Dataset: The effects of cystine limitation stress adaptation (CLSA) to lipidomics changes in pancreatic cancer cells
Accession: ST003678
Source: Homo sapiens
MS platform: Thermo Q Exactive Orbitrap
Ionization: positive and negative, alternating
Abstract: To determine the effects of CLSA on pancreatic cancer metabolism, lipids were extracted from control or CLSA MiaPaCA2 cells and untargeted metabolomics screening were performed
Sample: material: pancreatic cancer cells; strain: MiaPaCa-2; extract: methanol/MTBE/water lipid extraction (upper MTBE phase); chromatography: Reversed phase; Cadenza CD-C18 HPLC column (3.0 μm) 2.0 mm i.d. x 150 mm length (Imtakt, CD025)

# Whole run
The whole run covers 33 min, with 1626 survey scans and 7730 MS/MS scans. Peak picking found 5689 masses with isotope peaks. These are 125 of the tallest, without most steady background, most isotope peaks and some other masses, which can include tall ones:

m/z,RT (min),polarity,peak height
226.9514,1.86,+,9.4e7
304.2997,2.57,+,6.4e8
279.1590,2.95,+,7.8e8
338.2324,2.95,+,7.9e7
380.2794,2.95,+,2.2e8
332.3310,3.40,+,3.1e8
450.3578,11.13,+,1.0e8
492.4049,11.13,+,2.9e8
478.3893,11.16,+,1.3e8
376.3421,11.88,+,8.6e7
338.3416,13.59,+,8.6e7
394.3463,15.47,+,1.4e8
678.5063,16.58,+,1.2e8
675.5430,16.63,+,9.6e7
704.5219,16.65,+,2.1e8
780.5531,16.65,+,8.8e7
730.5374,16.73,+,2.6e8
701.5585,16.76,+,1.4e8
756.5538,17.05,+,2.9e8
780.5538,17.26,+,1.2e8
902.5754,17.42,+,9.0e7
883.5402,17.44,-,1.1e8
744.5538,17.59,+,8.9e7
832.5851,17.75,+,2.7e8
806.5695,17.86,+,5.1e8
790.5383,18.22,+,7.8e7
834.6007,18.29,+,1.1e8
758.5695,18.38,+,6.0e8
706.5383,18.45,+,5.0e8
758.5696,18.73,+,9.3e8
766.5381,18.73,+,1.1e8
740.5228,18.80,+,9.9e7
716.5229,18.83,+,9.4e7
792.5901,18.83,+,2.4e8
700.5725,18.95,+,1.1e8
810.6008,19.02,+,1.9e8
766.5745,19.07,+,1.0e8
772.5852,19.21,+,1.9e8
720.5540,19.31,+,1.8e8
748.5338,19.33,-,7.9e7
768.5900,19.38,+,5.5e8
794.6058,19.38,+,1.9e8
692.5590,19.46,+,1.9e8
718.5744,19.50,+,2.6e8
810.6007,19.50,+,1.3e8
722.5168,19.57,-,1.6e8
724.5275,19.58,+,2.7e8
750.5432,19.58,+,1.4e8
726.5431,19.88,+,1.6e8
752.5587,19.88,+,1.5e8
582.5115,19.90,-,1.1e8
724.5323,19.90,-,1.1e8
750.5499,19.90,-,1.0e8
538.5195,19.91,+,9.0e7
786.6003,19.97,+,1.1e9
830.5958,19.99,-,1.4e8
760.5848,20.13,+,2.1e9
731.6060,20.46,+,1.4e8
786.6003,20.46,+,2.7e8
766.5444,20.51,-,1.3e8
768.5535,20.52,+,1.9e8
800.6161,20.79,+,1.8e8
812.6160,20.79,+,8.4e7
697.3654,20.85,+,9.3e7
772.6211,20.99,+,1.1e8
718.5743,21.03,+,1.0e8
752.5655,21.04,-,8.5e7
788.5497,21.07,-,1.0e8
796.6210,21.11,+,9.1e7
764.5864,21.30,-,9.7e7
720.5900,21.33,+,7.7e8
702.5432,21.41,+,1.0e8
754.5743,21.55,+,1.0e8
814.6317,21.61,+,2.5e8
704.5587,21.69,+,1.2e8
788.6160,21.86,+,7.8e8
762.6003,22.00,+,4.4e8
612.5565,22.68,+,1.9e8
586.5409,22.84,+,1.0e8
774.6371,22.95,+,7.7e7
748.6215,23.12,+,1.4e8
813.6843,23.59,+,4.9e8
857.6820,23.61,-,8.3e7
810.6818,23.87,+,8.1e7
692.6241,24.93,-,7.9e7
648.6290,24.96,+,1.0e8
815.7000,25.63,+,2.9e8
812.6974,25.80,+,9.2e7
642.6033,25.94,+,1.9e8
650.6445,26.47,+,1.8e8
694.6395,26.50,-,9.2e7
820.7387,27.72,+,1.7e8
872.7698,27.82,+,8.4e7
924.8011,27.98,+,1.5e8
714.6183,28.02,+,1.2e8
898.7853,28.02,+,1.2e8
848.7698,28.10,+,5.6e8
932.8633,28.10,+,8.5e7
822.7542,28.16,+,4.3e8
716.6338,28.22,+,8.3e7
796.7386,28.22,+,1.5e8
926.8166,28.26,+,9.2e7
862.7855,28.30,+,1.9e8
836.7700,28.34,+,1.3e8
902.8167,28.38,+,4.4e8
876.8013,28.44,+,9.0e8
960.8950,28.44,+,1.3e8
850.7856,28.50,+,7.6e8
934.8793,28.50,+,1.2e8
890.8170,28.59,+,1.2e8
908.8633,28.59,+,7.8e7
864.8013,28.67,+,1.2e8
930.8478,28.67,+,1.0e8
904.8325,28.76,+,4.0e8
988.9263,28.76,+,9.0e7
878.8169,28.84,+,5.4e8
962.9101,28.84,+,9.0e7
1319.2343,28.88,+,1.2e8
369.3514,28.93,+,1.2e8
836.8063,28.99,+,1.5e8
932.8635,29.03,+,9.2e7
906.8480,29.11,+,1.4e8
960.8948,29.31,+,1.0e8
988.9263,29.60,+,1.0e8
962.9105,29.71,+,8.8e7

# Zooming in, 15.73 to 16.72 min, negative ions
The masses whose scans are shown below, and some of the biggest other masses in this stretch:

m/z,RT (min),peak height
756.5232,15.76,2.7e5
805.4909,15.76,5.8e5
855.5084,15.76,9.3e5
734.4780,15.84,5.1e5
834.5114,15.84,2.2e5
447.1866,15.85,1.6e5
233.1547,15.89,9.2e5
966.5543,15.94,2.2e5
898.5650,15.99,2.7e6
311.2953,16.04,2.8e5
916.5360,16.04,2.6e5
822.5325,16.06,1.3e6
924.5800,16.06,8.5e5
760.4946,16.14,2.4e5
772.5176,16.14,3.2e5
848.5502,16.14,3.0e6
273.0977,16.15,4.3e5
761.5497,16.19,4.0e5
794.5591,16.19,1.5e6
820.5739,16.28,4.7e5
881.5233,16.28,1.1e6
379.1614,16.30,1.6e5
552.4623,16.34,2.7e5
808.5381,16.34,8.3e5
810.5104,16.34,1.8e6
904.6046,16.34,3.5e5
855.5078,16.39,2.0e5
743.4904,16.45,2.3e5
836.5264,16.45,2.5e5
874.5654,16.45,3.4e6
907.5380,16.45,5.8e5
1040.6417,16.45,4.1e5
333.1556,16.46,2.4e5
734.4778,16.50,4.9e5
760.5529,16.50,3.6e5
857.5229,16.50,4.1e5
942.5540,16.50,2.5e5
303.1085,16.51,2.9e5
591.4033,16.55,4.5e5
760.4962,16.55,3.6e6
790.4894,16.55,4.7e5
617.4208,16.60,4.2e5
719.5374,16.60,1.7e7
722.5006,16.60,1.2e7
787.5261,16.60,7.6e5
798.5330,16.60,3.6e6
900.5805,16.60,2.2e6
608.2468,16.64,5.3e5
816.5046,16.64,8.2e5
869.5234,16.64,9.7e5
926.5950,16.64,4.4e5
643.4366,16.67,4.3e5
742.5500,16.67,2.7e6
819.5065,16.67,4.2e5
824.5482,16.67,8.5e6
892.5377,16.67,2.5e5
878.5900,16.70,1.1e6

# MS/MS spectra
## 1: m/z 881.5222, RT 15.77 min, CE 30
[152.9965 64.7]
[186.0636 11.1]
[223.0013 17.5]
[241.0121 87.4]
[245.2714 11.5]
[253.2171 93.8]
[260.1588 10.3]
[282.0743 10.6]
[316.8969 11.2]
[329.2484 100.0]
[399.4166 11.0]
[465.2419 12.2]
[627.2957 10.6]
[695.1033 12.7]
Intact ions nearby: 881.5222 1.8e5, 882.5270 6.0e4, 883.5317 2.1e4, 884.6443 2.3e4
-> Lipid: PI 16:1_22:5 (C47H79O13P, [M-H]-).
Peak formulas, by exact mass:
152.9965 C3H6O5P-
223.0013 C6H8O7P-
241.0121 C6H10O8P-
253.2171 C16H29O2-
282.0743 C13H14O7-•
329.2484 C22H33O2-
627.2957 C31H48O11P-

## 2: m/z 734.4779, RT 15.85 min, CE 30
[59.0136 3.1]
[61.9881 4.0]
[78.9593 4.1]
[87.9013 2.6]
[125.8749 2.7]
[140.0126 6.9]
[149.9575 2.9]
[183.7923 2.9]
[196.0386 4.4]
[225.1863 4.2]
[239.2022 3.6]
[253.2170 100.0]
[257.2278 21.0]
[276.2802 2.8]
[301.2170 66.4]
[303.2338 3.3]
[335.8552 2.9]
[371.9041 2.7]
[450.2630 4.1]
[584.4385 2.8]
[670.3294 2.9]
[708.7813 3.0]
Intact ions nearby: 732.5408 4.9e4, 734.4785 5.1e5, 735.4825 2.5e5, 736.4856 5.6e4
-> The fragments point to phosphatidylethanolamine: PE 16:1_20:5, C41H70NO8P, [M-H]-. Chain lengths come from the fragments; sn-positions and double-bond positions are open.
Peak formulas, by exact mass:
78.9593 O3P-
140.0126 C2H7NO4P-
196.0386 C5H11NO5P-
225.1863 C14H25O2-
253.2170 C16H29O2-
257.2278 C19H29-
301.2170 C20H29O2-
450.2630 C21H41NO7P-

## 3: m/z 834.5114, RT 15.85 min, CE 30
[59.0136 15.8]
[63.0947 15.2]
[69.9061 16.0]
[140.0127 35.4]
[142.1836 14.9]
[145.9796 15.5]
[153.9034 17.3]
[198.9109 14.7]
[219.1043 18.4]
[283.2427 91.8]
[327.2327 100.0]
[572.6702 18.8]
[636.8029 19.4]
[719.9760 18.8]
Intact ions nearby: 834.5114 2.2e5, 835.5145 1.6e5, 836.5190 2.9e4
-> Lipid: PE 22:6_22:6 (C49H74NO8P, [M-H]-). Chain lengths come from the fragments; sn-positions and double-bond positions are open.
Peak formulas, by exact mass:
59.0136 C2H3O2-
140.0127 C2H7NO4P-
283.2427 C21H31-
327.2327 C22H31O2-

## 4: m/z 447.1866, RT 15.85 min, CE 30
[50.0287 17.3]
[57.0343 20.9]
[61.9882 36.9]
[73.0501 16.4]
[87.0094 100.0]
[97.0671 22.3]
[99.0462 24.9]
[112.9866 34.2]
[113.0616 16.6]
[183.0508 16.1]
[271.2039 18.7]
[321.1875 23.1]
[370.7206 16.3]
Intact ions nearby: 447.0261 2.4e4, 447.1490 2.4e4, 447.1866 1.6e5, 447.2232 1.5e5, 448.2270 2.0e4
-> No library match. No formula scored well. Low-mass fragments fit 113.0616 C6H9O2-, 87.0094 C3H3O3-, 57.0343 C3H5O-. The spectrum may be mixed.

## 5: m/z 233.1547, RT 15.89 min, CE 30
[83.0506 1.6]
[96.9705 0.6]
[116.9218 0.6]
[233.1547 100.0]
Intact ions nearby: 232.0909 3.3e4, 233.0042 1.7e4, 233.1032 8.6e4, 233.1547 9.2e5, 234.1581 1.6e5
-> Ion formula C15H21O2-; adduct and structure open.
Peak formulas, by exact mass:
83.0506 C5H7O-
233.1547 precursor

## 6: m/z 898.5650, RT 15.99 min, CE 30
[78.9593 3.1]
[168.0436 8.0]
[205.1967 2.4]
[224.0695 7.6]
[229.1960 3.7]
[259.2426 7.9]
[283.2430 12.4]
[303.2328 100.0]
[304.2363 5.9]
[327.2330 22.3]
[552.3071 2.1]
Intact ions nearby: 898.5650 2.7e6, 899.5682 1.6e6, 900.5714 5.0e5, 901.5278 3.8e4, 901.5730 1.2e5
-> Ion C51H81NO10P-, likely [M+HCOO]- of C50H80NO8P; structure open. Likely class: Glycerophospholipids.
Peak formulas, by exact mass:
168.0436 C4H11NO4P-
224.0695 C7H15NO5P-
259.2426 C19H31-
283.2430 C21H31-
303.2328 C20H31O2-
327.2330 C22H31O2-

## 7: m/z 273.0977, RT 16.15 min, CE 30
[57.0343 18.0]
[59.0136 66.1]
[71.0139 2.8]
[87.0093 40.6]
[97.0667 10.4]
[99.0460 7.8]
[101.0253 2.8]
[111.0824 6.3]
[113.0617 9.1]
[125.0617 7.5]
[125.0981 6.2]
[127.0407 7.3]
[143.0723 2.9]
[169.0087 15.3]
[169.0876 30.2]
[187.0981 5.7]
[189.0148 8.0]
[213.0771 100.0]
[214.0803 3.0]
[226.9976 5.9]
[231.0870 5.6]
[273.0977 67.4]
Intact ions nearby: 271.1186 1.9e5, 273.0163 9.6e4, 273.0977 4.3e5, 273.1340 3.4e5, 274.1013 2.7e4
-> Ion formula C12H17O7-; adduct and structure open.
Peak formulas, by exact mass:
57.0343 C3H5O-
59.0136 C2H3O2-
87.0093 C3H3O3-
97.0667 C6H9O-
99.0460 C5H7O2-
111.0824 C7H11O-
113.0617 C6H9O2-
125.0617 C7H9O2-
125.0981 C8H13O-
127.0407 C6H7O3-
169.0876 C9H13O3-
187.0981 C9H15O4- loss of C3H2O3
213.0771 C10H13O5- loss of C2H4O2
231.0870 C10H15O6- loss of C2H2O
273.0977 precursor

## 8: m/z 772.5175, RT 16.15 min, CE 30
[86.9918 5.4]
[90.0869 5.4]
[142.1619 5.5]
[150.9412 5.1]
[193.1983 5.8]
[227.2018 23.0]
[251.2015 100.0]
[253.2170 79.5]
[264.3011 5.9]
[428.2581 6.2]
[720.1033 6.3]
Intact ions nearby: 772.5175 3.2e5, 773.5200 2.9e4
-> Ion C41H75NO10P-, likely [M+HCOO]- of C40H74NO8P; structure open. Likely class: Glycerophospholipids.
Peak formulas, by exact mass:
227.2018 C14H27O2-
251.2015 C16H27O2-
253.2170 C16H29O2-
428.2581 C22H39NO5P-

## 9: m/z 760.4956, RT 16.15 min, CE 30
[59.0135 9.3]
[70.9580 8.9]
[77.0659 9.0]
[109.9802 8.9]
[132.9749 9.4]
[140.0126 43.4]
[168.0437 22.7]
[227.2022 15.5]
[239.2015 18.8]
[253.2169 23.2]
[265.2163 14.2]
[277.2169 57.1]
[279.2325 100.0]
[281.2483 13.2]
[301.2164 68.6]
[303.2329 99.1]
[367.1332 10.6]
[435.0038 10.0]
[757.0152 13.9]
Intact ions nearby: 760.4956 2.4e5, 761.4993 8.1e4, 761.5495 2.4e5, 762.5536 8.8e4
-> PE 38:7, C43H72NO8P, [M-H]-; phosphatidylethanolamine by its class-specific fragments.
Peak formulas, by exact mass:
59.0135 C2H3O2-
140.0126 C2H7NO4P-
168.0437 C4H11NO4P-
227.2022 C14H27O2-
239.2015 C15H27O2-
253.2169 C16H29O2-
265.2163 C17H29O2-
277.2169 C18H29O2-
279.2325 C18H31O2-
281.2483 C18H33O2-
301.2164 C20H29O2-
303.2329 C20H31O2-

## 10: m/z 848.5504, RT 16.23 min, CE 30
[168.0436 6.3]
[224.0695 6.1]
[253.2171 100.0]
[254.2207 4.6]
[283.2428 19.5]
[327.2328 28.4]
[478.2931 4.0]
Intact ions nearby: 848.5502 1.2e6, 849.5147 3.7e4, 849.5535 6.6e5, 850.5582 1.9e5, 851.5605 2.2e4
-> Ion C47H79NO10P-, likely [M+HCOO]- of C46H78NO8P; structure open. Likely class: Glycerophospholipids.
Peak formulas, by exact mass:
168.0436 C4H11NO4P-
224.0695 C7H15NO5P-
253.2171 C16H29O2-
283.2428 C21H31-
327.2328 C22H31O2-
478.2931 C23H45NO7P-

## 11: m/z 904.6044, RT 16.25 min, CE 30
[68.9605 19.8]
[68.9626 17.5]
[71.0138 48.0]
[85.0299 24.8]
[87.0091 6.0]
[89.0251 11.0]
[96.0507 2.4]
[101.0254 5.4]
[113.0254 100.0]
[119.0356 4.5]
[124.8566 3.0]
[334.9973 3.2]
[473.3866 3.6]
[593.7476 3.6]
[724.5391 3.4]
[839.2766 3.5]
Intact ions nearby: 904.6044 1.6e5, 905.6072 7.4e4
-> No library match. No formula scored well. Low-mass fragments fit 89.0251 C3H5O3-, 87.0091 C3H3O3-, 85.0299 C4H5O2-, 71.0138 C3H3O2-.

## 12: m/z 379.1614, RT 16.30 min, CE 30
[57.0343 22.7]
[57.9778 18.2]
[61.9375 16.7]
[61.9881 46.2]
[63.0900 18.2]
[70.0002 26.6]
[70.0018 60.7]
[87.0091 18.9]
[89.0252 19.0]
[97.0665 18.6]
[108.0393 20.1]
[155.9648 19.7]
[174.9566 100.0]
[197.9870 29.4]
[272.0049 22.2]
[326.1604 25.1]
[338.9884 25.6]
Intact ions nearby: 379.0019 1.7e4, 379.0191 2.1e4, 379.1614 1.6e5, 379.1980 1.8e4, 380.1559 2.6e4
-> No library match. No formula scored well. Low-mass fragments fit 97.0665 C6H9O-, 89.0252 C3H5O3-, 87.0091 C3H3O3-, 57.0343 C3H5O-.

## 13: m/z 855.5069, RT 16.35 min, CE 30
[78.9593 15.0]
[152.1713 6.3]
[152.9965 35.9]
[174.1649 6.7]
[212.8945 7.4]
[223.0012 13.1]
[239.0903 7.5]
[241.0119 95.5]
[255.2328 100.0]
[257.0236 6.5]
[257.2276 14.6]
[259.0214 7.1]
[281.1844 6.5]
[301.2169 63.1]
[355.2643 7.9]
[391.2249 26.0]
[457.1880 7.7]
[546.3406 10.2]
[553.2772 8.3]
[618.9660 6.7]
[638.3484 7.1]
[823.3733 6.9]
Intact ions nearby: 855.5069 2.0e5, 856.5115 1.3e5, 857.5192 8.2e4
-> Fragments are those of a phosphatidylinositol. Mass fits PI 16:0_20:5, C45H77O13P, as [M-H]-.
Peak formulas, by exact mass:
78.9593 O3P-
152.9965 C3H6O5P-
223.0012 C6H8O7P-
241.0119 C6H10O8P-
255.2328 C16H31O2-
257.2276 C19H29-
301.2169 C20H29O2-
355.2643 C24H35O2-
391.2249 C19H36O6P-
457.1880 C25H29O8-
546.3406 C28H50O10-•
553.2772 C25H46O11P-

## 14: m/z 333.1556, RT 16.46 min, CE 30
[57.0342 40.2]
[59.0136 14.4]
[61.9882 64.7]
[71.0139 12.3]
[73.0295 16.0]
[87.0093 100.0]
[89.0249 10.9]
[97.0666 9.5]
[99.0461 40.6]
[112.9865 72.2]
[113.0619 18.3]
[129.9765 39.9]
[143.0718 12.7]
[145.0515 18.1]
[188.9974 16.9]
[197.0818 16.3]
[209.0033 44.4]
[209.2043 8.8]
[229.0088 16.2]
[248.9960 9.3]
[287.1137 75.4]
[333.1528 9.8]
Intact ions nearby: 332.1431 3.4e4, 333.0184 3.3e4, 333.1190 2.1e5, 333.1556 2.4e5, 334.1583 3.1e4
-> Tentative composition C15H25O8-. The call may need more than this one scan. The spectrum may be mixed.
Peak formulas, by exact mass:
57.0342 C3H5O-
59.0136 C2H3O2-
71.0139 C3H3O2-
73.0295 C3H5O2-
87.0093 C3H3O3-
89.0249 C3H5O3-
97.0666 C6H9O-
99.0461 C5H7O2-
113.0619 C6H9O2-
143.0718 C7H11O3-
145.0515 C6H9O4-
197.0818 C10H13O4-
287.1137 C13H19O7- loss of C2H6O
333.1528 precursor

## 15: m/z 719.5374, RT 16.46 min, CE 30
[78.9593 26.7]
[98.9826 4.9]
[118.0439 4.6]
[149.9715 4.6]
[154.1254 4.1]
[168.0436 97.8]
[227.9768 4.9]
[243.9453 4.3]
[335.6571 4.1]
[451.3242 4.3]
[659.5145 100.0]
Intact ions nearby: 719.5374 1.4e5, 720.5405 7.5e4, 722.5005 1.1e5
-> [M+HCOO]- of SM 32:1;O2, C37H75N2O6P (rule-based lipid annotation).
Peak formulas, by exact mass:
78.9593 O3P-
168.0436 C4H11NO4P-
659.5145 C36H72N2O6P- loss of C2H4O2

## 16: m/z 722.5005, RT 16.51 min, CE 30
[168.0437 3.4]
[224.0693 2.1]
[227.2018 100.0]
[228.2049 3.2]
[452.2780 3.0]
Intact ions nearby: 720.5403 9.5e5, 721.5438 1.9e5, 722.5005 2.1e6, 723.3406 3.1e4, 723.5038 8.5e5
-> Probably PC 28:0, C36H72NO8P, as [M+HCOO]-.
Peak formulas, by exact mass:
227.2018 C14H27O2-

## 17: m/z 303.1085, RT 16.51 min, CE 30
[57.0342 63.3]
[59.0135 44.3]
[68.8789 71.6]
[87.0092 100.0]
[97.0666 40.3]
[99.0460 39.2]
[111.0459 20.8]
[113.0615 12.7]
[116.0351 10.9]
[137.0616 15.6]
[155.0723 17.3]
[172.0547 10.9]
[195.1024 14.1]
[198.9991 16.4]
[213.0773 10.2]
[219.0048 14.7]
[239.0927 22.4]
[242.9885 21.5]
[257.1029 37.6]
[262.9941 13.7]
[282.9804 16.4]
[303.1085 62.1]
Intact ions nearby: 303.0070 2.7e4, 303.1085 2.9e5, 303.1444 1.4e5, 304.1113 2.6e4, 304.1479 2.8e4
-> Ion formula C13H19O8-; adduct and structure open.
Peak formulas, by exact mass:
57.0342 C3H5O-
59.0135 C2H3O2-
87.0092 C3H3O3-
97.0666 C6H9O-
99.0460 C5H7O2-
111.0459 C6H7O2-
113.0615 C6H9O2-
137.0616 C8H9O2-
155.0723 C8H11O3-
195.1024 C11H15O3-
213.0773 C10H13O5- loss of C3H6O3
239.0927 C12H15O5- loss of CH2O2 + H2O
257.1029 C12H17O6- loss of CH2O2
303.1085 precursor

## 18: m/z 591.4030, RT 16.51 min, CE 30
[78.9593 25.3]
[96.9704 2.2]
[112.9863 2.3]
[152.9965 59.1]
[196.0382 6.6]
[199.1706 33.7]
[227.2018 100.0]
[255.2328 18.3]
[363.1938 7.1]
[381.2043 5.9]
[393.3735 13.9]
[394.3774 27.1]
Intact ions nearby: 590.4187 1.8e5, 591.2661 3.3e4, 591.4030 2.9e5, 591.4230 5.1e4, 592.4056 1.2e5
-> Level 3: PA 14:0_14:0 | C31H61O8P | [M-H]-.
Peak formulas, by exact mass:
78.9593 O3P-
152.9965 C3H6O5P-
199.1706 C12H23O2-
227.2018 C14H27O2-
255.2328 C16H31O2-
363.1938 C17H32O6P-
381.2043 C17H34O7P-
393.3735 C26H49O2-

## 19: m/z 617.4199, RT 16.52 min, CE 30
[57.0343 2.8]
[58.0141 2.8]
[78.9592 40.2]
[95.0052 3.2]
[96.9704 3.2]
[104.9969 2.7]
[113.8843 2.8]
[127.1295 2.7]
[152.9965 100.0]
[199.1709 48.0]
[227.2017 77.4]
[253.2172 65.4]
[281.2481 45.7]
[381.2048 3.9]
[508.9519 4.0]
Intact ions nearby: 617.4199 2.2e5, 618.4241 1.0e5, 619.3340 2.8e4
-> Lipid: PA 30:1 (C33H63O8P, [M-H]-).
Peak formulas, by exact mass:
78.9592 O3P-
152.9965 C3H6O5P-
199.1709 C12H23O2-
227.2017 C14H27O2-
253.2172 C16H29O2-
281.2481 C18H33O2-

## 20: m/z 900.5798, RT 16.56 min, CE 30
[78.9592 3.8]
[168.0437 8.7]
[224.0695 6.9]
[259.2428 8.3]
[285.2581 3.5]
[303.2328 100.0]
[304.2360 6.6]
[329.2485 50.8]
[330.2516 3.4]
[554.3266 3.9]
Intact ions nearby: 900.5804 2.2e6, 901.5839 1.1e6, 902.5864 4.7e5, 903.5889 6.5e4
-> Ion C51H83NO10P-, likely [M+HCOO]- of C50H82NO8P; structure open. Likely class: Glycerophospholipids.
Peak formulas, by exact mass:
168.0437 C4H11NO4P-
224.0695 C7H15NO5P-
259.2428 C19H31-
303.2328 C20H31O2-
329.2485 C22H33O2-

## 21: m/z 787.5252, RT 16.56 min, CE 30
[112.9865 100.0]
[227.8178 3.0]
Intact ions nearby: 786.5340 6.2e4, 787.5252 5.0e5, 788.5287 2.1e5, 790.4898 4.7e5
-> Elutes with scan 15, and together they fit one molecule, C37H75N2O6P, as [M+HCOO]- there and [M+HCOO+HCOONa]- here. So this ion is probably C39H77N2NaO10P-.
Peak formulas, by exact mass:
112.9865 C2H2NaO4-

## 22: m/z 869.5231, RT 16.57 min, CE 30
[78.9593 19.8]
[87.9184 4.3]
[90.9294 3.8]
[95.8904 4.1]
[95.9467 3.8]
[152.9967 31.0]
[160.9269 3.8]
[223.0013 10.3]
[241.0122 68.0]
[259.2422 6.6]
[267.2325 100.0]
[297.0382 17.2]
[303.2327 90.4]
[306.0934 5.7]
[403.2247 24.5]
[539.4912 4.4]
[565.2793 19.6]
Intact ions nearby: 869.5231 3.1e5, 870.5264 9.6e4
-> Fragments are those of a phosphatidylinositol. Mass fits PI 17:1_20:4, C46H79O13P, as [M-H]-.
Peak formulas, by exact mass:
78.9593 O3P-
152.9967 C3H6O5P-
223.0013 C6H8O7P-
241.0122 C6H10O8P-
259.2422 C19H31-
267.2325 C17H31O2-
297.0382 C9H14O9P-
303.2327 C20H31O2-
403.2247 C20H36O6P-
565.2793 C26H46O11P-

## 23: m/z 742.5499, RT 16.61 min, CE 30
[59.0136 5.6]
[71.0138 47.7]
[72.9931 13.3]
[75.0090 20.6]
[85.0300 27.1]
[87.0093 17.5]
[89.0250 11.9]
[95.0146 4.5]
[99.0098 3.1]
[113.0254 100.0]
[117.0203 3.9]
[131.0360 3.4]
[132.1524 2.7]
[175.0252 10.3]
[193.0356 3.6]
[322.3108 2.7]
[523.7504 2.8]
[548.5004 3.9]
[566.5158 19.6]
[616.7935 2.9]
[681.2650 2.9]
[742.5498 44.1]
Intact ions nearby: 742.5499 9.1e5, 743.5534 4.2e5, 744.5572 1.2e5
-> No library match. No formula scored well. Mass differences fit C6H8O6 to 566.5158. Low-mass fragments fit 89.0250 C3H5O3-, 87.0093 C3H3O3-, 85.0300 C4H5O2-, 75.0090 C2H3O3-, 72.9931 C2HO3-, 71.0138 C3H3O2-, 59.0136 C2H3O2-.

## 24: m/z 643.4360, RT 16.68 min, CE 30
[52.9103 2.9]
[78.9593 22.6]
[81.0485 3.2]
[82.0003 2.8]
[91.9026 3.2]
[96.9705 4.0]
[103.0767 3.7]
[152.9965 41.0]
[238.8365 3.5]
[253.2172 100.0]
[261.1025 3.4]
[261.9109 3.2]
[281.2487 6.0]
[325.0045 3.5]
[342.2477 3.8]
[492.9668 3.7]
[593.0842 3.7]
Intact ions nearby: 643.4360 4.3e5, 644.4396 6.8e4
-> Level 3: PA 16:1_16:1 | C35H65O8P | [M-H]-.
Peak formulas, by exact mass:
78.9593 O3P-
96.9705 H2O4P-
152.9965 C3H6O5P-
253.2172 C16H29O2-
281.2487 C18H33O2-

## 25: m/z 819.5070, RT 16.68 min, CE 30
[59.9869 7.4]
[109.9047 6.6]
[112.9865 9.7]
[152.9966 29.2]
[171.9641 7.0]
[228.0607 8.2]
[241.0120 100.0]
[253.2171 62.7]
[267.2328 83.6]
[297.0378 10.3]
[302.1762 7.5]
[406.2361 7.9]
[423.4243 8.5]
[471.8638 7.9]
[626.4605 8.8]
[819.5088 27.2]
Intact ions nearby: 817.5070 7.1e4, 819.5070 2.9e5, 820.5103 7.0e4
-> phosphatidylinositol; PI 16:1_17:1; C42H77O13P; [M-H]-. Chain lengths come from the fragments; sn-positions and double-bond positions are open.
Peak formulas, by exact mass:
152.9966 C3H6O5P-
241.0120 C6H10O8P-
253.2171 C16H29O2-
267.2328 C17H31O2-
297.0378 C9H14O9P-
819.5088 precursor

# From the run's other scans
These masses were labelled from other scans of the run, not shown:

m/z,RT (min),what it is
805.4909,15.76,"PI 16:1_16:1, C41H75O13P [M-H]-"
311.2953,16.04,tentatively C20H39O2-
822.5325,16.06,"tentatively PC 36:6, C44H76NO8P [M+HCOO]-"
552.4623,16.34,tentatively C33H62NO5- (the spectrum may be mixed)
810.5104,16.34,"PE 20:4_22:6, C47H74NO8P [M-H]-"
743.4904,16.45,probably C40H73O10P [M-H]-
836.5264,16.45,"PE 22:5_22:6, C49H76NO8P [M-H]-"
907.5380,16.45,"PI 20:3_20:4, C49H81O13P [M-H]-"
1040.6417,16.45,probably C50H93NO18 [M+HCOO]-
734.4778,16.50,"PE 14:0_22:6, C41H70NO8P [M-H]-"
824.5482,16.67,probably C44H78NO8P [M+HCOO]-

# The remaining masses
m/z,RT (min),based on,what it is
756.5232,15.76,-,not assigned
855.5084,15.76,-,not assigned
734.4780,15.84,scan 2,"PE 16:1_20:5, C41H70NO8P [M-H]-"
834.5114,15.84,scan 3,"PE 22:6_22:6, C49H74NO8P [M-H]-"
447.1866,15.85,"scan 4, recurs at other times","not assigned (perhaps background, or a peak's tail)"
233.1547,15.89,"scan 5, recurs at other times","C15H21O2- (perhaps background, or a peak's tail)"
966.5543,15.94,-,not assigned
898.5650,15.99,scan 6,probably C50H80NO8P [M+HCOO]-
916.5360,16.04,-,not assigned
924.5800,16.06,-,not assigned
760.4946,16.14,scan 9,"PE 38:7, C43H72NO8P [M-H]-"
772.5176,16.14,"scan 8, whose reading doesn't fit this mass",not assigned
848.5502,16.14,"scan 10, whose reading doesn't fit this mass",not assigned
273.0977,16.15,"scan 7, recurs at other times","C12H17O7- (perhaps background, or a peak's tail)"
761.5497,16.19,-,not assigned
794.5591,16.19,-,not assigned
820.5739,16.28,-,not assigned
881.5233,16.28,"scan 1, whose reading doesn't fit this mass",not assigned
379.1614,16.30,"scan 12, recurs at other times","not assigned (perhaps background, or a peak's tail)"
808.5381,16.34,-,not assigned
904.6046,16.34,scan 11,not assigned
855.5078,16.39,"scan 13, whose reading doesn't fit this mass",not assigned
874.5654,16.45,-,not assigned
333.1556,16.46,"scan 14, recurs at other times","tentatively C15H25O8- (the spectrum may be mixed) (perhaps background, or a peak's tail)"
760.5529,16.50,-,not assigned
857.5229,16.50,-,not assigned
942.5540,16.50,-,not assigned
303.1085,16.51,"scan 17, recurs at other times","C13H19O8- (perhaps background, or a peak's tail)"
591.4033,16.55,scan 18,"PA 14:0_14:0, C31H61O8P [M-H]-"
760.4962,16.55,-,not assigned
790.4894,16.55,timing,probably [M+HCOO+HCOONa]- of the molecule that gives 722.5006 (likely PC 28:0)
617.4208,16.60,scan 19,"PA 30:1, C33H63O8P [M-H]-"
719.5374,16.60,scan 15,"SM 32:1;O2, C37H75N2O6P [M+HCOO]-"
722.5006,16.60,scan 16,"likely PC 28:0, C36H72NO8P [M+HCOO]-"
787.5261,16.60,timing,probably [M+HCOO+HCOONa]- of the molecule that gives 719.5374 (SM 32:1;O2)
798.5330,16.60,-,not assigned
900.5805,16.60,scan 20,probably C50H82NO8P [M+HCOO]-
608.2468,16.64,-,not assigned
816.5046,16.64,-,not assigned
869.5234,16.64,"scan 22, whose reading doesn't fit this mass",not assigned
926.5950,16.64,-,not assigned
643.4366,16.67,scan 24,"PA 16:1_16:1, C35H65O8P [M-H]-"
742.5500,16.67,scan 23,not assigned
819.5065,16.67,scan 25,"PI 16:1_17:1, C42H77O13P [M-H]-"
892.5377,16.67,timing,probably [M+HCOO+HCOONa]- of the molecule that gives 824.5482 (C44H78NO8P)
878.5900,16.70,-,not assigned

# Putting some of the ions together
- At 16.60 min, 2 masses probably come from one molecule, SM 32:1;O2 (C37H75N2O6P): 719.5374 [M+HCOO]- and 787.5261 [M+HCOO+HCOONa]-.
- At 16.60 min, 2 masses probably come from one molecule, likely PC 28:0 (C36H72NO8P): 722.5006 [M+HCOO]- and 790.4894 [M+HCOO+HCOONa]-.
- At 16.67 min, 2 masses probably come from one molecule, C44H78NO8P: 824.5482 [M+HCOO]- and 892.5377 [M+HCOO+HCOONa]-.